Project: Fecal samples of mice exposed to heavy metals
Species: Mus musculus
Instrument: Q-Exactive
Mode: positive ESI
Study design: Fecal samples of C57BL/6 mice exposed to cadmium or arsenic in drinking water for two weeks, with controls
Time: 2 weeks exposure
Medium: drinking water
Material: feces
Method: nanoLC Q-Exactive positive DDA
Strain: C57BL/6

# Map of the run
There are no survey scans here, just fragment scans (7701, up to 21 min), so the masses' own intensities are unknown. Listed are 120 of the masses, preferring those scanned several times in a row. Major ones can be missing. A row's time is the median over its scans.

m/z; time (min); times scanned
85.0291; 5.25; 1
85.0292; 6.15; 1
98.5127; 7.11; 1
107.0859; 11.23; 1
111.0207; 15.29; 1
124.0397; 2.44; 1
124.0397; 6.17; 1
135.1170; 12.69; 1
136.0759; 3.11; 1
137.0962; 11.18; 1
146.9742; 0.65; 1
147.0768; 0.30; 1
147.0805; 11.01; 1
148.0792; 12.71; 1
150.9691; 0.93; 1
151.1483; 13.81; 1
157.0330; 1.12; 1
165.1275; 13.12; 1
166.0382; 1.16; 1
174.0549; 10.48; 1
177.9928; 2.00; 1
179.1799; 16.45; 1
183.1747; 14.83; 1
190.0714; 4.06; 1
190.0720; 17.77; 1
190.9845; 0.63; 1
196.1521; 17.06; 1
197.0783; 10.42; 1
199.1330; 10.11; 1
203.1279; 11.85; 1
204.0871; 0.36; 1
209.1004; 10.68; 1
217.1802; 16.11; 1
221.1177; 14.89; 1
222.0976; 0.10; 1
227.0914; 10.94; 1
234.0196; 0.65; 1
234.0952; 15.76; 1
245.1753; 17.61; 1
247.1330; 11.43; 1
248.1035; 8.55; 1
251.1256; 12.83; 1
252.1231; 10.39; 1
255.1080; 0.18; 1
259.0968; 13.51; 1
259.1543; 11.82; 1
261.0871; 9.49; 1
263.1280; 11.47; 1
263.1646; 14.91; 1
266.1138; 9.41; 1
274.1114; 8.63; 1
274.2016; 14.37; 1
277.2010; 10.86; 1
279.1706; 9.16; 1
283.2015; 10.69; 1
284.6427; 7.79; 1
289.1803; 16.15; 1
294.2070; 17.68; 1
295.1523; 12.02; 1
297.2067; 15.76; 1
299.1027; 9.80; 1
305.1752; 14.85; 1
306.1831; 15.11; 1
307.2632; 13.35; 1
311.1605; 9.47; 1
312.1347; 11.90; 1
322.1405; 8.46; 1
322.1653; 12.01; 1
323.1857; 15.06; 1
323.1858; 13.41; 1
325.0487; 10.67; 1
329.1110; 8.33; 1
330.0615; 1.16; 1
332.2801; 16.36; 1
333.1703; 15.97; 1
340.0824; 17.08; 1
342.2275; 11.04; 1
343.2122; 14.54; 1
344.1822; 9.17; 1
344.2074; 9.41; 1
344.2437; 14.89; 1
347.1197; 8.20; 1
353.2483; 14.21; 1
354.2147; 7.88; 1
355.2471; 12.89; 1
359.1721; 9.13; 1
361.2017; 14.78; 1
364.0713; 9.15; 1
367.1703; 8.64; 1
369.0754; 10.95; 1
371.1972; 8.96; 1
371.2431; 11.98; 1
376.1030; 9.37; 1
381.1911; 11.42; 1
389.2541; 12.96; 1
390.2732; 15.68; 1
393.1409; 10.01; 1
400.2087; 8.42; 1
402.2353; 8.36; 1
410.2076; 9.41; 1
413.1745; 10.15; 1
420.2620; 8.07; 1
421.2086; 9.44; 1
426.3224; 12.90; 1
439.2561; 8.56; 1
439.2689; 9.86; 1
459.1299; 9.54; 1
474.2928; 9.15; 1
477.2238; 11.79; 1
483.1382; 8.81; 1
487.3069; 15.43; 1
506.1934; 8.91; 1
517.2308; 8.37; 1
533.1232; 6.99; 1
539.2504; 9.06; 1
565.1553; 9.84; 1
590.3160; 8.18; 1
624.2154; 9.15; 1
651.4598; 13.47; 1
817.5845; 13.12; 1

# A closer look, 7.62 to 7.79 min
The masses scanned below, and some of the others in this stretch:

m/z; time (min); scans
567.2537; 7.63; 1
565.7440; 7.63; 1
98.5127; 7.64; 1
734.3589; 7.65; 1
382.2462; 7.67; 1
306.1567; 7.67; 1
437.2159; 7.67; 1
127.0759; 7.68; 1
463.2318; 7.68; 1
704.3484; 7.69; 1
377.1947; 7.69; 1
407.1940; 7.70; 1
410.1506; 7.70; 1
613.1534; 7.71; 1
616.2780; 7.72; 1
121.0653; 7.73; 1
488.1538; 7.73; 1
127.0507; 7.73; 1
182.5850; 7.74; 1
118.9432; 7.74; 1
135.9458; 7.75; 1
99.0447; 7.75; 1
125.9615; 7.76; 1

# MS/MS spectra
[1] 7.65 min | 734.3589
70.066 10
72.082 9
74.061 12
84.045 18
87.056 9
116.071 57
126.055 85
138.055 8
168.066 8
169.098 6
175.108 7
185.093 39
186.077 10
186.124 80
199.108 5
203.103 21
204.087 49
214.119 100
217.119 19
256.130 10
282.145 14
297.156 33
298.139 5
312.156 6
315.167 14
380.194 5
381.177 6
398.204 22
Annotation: Ion C30H52N7O14+, likely [M+H]+ of C30H51N7O14; structure open. Estimated probability 0.93. Likely class: Carboxylic acids and derivatives.
Assigned peaks: m/z 70.066 C4H8N+ | m/z 72.082 C4H10N+ | m/z 74.061 C3H8NO+ | m/z 84.045 C4H6NO+ | m/z 87.056 C3H7N2O+ | m/z 116.071 C5H10NO2+ | m/z 126.055 C6H8NO2+ | m/z 138.055 C7H8NO2+ | m/z 168.066 C8H10NO3+ | m/z 169.098 C8H13N2O2+ | m/z 175.108 C7H15N2O3+ | m/z 185.093 C8H13N2O3+ | m/z 186.077 C8H12NO4+ | m/z 186.124 C8H16N3O2+ | m/z 199.108 C9H15N2O3+ | m/z 203.103 C8H15N2O4+ | m/z 204.087 C8H14NO5+ | m/z 214.119 C9H16N3O3+ | m/z 217.119 C9H17N2O4+ | m/z 256.130 C11H18N3O4+ | m/z 282.145 C13H20N3O4+ | m/z 312.156 C14H22N3O5+

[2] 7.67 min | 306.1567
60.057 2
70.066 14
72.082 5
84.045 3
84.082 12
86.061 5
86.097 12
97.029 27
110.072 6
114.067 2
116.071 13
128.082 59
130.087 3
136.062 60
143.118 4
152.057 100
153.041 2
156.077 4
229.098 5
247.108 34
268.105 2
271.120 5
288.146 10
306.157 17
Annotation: Ion C14H20N5O3+, likely [M+H]+ of C14H19N5O3; structure open. Estimated probability 0.72.
Assigned peaks: m/z 70.066 C4H8N+ | m/z 72.082 C4H10N+ | m/z 84.082 C5H10N+ | m/z 86.061 C4H8NO+ | m/z 86.097 C5H12N+ | m/z 97.029 C5H5O2+ | m/z 110.072 C5H8N3+ | m/z 116.071 C5H10NO2+ | m/z 128.082 C5H10N3O+ | m/z 136.062 C5H6N5+ | m/z 152.057 C5H6N5O+ | m/z 156.077 C6H10N3O2+ | m/z 229.098 C13H13N2O2+ loss of CH7N3O | m/z 247.108 C13H15N2O3+ loss of CH5N3 | m/z 271.120 C14H15N4O2+ loss of H2O + NH3 | m/z 288.146 C14H18N5O2+ loss of H2O | m/z 306.157 C14H20N5O3+ precursor

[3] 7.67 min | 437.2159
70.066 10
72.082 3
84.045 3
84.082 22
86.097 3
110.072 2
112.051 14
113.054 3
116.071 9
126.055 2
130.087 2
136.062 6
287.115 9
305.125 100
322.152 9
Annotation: Small ions: 116.071 C5H10NO2+, 84.082 C5H10N+, 70.066 C4H8N+. Possible markers: 84.082 (lysine or pipecolate immonium).

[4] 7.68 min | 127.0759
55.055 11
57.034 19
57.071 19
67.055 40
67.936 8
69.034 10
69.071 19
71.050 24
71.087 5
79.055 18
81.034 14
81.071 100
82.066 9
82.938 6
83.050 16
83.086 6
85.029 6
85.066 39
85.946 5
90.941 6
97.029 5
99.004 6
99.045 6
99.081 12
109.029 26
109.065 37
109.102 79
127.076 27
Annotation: Ion C7H11O2+, likely [M+H]+ of C7H10O2; structure open. Estimated probability 0.88.
Assigned peaks: m/z 55.055 C4H7+ loss of C3H4O2 | m/z 57.034 C3H5O+ loss of C4H6O | m/z 57.071 C4H9+ loss of C3H2O2 | m/z 67.055 C5H7+ loss of C2H4O2 | m/z 69.034 C4H5O+ loss of C3H6O | m/z 69.071 C5H9+ loss of C2H2O2 | m/z 71.050 C4H7O+ loss of C3H4O | m/z 71.087 C5H11+ loss of C2O2 | m/z 79.055 C6H7+ loss of CH4O2 | m/z 81.034 C5H5O+ loss of C2H6O | m/z 81.071 C6H9+ loss of CH2O2 | m/z 83.050 C5H7O+ loss of C2H4O | m/z 83.086 C6H11+ loss of CO2 | m/z 85.029 C4H5O2+ loss of C3H6 | m/z 85.066 C5H9O+ loss of C2H2O | m/z 97.029 C5H5O2+ loss of C2H6 | m/z 99.045 C5H7O2+ loss of C2H4 | m/z 99.081 C6H11O+ loss of CO | m/z 109.065 C7H9O+ loss of H2O | m/z 127.076 C7H11O2+ precursor

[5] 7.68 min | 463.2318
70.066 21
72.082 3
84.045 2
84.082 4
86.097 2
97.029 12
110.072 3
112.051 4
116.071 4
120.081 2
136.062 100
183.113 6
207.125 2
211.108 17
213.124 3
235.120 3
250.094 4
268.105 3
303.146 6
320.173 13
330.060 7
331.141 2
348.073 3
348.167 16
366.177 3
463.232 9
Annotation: Small ions: 97.029 C5H5O2+, 70.066 C4H8N+. Possible markers: 70.066 (proline immonium).

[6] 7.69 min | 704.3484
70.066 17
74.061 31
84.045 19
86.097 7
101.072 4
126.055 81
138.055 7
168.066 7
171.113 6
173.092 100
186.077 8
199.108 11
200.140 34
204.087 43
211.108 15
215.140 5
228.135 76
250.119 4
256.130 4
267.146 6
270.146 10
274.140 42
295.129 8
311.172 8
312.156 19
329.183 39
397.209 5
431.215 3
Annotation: Ion C29H50N7O13+, likely [M+H]+ of C29H49N7O13; structure open. Estimated probability 0.93. Likely class: Carboxylic acids and derivatives.
Assigned peaks: m/z 70.066 C4H8N+ | m/z 74.061 C3H8NO+ | m/z 84.045 C4H6NO+ | m/z 86.097 C5H12N+ | m/z 126.055 C6H8NO2+ | m/z 138.055 C7H8NO2+ | m/z 168.066 C8H10NO3+ | m/z 171.113 C8H15N2O2+ | m/z 173.092 C7H13N2O3+ | m/z 186.077 C8H12NO4+ | m/z 199.108 C9H15N2O3+ | m/z 200.140 C9H18N3O2+ | m/z 204.087 C8H14NO5+ | m/z 211.108 C10H15N2O3+ | m/z 215.140 C10H19N2O3+ | m/z 228.135 C10H18N3O3+ | m/z 270.146 C12H20N3O4+ | m/z 274.140 C11H20N3O5+ | m/z 295.129 C14H19N2O5+ | m/z 312.156 C14H22N3O5+

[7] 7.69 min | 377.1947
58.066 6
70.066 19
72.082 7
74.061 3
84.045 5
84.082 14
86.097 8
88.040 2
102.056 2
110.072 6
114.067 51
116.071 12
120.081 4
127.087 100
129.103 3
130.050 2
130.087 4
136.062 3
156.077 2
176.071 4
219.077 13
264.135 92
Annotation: Small ions: 116.071 C5H10NO2+, 114.067 C4H8N3O+, 86.097 C5H12N+, 84.082 C5H10N+, 72.082 C4H10N+, 70.066 C4H8N+, 58.066 C3H8N+. Possible markers: 70.066 (proline immonium).

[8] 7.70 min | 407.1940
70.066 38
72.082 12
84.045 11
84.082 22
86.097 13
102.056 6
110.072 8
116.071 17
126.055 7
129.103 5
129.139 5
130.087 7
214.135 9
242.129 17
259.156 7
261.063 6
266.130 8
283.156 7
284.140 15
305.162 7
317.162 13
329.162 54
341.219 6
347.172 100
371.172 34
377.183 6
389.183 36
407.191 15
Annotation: Best ion formula, uncertain: C19H27N4O6+. Estimated probability 0.56.
Assigned peaks: m/z 70.066 C4H8N+ | m/z 72.082 C4H10N+ | m/z 84.045 C4H6NO+ | m/z 84.082 C5H10N+ | m/z 86.097 C5H12N+ | m/z 102.056 C4H8NO2+ | m/z 110.072 C5H8N3+ | m/z 116.071 C5H10NO2+ | m/z 126.055 C6H8NO2+ | m/z 129.103 C6H13N2O+ | m/z 129.139 C7H17N2+ | m/z 130.087 C6H12NO2+ | m/z 214.135 C13H16N3+ | m/z 242.129 C14H16N3O+ | m/z 261.063 C11H9N4O4+ | m/z 266.130 C16H16N3O+ | m/z 284.140 C16H18N3O2+ | m/z 305.162 C15H21N4O3+ | m/z 317.162 C16H21N4O3+ loss of C3H6O3 | m/z 329.162 C17H21N4O3+ loss of C2H6O3 | m/z 347.172 C17H23N4O4+ loss of C2H4O2 | m/z 371.172 C19H23N4O4+ loss of 2 H2O | m/z 377.183 C18H25N4O5+ loss of CH2O | m/z 389.183 C19H25N4O5+ loss of H2O | m/z 407.191 C19H27N4O6+ precursor

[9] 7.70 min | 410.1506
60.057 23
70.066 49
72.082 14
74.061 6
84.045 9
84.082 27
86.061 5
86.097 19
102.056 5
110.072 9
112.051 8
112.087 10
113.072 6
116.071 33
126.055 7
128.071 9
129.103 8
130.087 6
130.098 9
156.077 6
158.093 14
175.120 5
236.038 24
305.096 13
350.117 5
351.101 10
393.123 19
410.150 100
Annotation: Ranked ion formulas (unconfirmed): C25H20N3O3+ 0.83; C17H24N5O5S+ 0.17. If right, neutral C25H19N3O3, [M+H]+. Assuming C25H20N3O3+: fragment formulas: 393.123 C25H17N2O3+, 350.117 C24H16NO2+, 156.077 C6H10N3O2+, 128.071 C6H10NO2+, 126.055 C6H8NO2+, 116.071 C5H10NO2+, 113.072 C5H9N2O+, 112.087 C5H10N3+, 112.051 C4H6N3O+, 110.072 C5H8N3+, 102.056 C4H8NO2+, 86.061 C4H8NO+, 84.082 C5H10N+, 84.045 C4H6NO+, 74.061 C3H8NO+, 70.066 C4H8N+.

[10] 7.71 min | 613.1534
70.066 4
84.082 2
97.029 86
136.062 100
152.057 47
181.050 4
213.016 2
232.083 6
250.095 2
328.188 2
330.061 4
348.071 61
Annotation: Ion C20H26N10O11P+, likely [M+H]+ of C20H25N10O11P; structure open. Estimated probability 0.97. Likely class: Purine nucleotides.
Assigned peaks: m/z 97.029 C5H5O2+ | m/z 136.062 C5H6N5+
Possible structures for C20H25N10O11P [M+H]+ (probability): Nc1nc2c(ncn2C2OC(CO)C(OP(=O)(O)OCC3OC(n4cnc5c(N)ncnc54)C(O)C3O)C2O)c(=O)[nH]1 0.14 | Nc1nc2c(ncn2C2OC(CO)C(O)C2OP(=O)(O)OCC2OC(n3cnc4c(N)ncnc43)C(O)C2O)c(=O)[nH]1 0.10 | Nc1nc2c(ncn2C2OC(COP(=O)(O)OC3C(CO)OC(n4cnc5c(N)ncnc54)C3O)C(O)C2O)c(=O)[nH]1 0.08 | not listed 0.68

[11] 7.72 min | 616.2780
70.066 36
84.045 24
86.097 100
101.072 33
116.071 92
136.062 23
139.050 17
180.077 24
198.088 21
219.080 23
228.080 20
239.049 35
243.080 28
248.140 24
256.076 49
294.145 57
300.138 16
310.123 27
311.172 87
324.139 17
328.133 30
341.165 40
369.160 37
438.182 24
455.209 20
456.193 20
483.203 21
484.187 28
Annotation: Ion C25H42N7O9S+, likely [M+H]+ of C25H41N7O9S; structure open. Estimated probability 0.77.
Assigned peaks: m/z 70.066 C4H8N+ | m/z 84.045 C4H6NO+ | m/z 86.097 C5H12N+ | m/z 101.072 C4H9N2O+ | m/z 116.071 C5H10NO2+ | m/z 136.062 C5H6N5+ | m/z 139.050 C6H7N2O2+ | m/z 180.077 C8H10N3O2+ | m/z 198.088 C8H12N3O3+ | m/z 219.080 C8H15N2O3S+ | m/z 228.080 C9H14N3O2S+ | m/z 248.140 C13H18N3O2+ | m/z 294.145 C14H20N3O4+ | m/z 456.193 C19H30N5O6S+ | m/z 484.187 C20H30N5O7S+

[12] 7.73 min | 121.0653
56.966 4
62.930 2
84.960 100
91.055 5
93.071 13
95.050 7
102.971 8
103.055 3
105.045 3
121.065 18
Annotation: Composition C8H9O+; not identified further. A better scan would help confirm this. Much of the strong signal is not assigned to this ion.

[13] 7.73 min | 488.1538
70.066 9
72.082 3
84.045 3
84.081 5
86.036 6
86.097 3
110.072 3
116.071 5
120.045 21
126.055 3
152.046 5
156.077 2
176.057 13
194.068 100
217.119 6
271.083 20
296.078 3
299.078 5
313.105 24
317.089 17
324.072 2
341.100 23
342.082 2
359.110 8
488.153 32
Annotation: Best ion formula, uncertain: C20H22N7O8+. Estimated probability 0.56.
Assigned peaks: m/z 70.066 C4H8N+ | m/z 84.081 C5H10N+ | m/z 116.071 C5H10NO2+ | m/z 120.045 C7H6NO+ | m/z 152.046 C6H6N3O2+ | m/z 317.089 C14H13N4O5+ | m/z 359.110 C15H15N6O5+ | m/z 488.153 C20H22N7O8+ precursor

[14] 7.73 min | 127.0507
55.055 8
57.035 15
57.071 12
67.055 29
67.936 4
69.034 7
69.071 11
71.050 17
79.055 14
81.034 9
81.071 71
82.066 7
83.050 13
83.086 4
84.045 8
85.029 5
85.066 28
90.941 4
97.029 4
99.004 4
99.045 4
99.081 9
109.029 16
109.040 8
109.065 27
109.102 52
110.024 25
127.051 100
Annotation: Ion C5H7N2O2+, likely [M+H]+ of C5H6N2O2; structure open.

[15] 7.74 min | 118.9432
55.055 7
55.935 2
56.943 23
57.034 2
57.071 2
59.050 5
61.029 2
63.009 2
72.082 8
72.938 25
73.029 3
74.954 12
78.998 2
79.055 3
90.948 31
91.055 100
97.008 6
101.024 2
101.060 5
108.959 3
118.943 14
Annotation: Likely iron adduct ion: FeCH3O3+. Estimated probability 0.97.

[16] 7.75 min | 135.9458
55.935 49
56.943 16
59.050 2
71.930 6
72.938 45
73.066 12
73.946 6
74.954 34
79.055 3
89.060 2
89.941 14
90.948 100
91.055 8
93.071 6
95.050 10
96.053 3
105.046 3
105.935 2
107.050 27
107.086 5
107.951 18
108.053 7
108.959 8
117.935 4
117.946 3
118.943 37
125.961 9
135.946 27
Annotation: Likely inorganic or metal-containing ion. Estimated probability 0.80.

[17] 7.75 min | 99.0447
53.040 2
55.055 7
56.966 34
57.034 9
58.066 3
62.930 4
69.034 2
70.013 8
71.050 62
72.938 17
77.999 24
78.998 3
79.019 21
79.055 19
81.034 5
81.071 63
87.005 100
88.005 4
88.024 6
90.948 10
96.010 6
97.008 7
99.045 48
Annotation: Best ion formula, uncertain: C5H7O2+. Much of the strong signal is not assigned to this ion.

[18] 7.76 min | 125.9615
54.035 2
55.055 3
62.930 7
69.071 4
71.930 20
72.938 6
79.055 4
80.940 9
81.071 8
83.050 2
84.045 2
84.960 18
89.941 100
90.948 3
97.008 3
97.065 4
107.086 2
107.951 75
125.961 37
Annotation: Likely inorganic or metal-containing ion. Estimated probability 0.80.

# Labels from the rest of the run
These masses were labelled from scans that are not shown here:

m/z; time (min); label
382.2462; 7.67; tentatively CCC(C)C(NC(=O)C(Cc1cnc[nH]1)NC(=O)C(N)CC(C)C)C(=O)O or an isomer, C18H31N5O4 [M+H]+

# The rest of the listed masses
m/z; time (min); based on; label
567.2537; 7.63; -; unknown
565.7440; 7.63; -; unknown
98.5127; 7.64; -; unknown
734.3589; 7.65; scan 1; probably C30H51N7O14 [M+H]+
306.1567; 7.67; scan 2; probably C14H19N5O3 [M+H]+
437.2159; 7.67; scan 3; unknown
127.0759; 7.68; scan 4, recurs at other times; probably C7H10O2 [M+H]+ (perhaps background, or a peak's tail)
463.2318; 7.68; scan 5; unknown
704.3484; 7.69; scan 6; probably C29H49N7O13 [M+H]+
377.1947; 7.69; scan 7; unknown
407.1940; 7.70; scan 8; tentatively C19H27N4O6+
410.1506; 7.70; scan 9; unknown
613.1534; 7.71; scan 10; probably C20H25N10O11P [M+H]+
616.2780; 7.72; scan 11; probably C25H41N7O9S [M+H]+
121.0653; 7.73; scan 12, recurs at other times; probably C8H9O+ (the spectrum may be mixed) (perhaps background, or a peak's tail)
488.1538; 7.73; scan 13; tentatively C20H22N7O8+
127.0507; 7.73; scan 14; probably C5H6N2O2 [M+H]+
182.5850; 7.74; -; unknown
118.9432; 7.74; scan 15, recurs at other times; probably an iron adduct ion (perhaps background, or a peak's tail)
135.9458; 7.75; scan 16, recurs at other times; probably an inorganic or metal-containing ion (perhaps background, or a peak's tail)
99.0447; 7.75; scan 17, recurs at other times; tentatively C5H7O2+ (the spectrum may be mixed) (perhaps background, or a peak's tail)
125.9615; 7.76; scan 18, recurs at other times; probably an inorganic or metal-containing ion (perhaps background, or a peak's tail)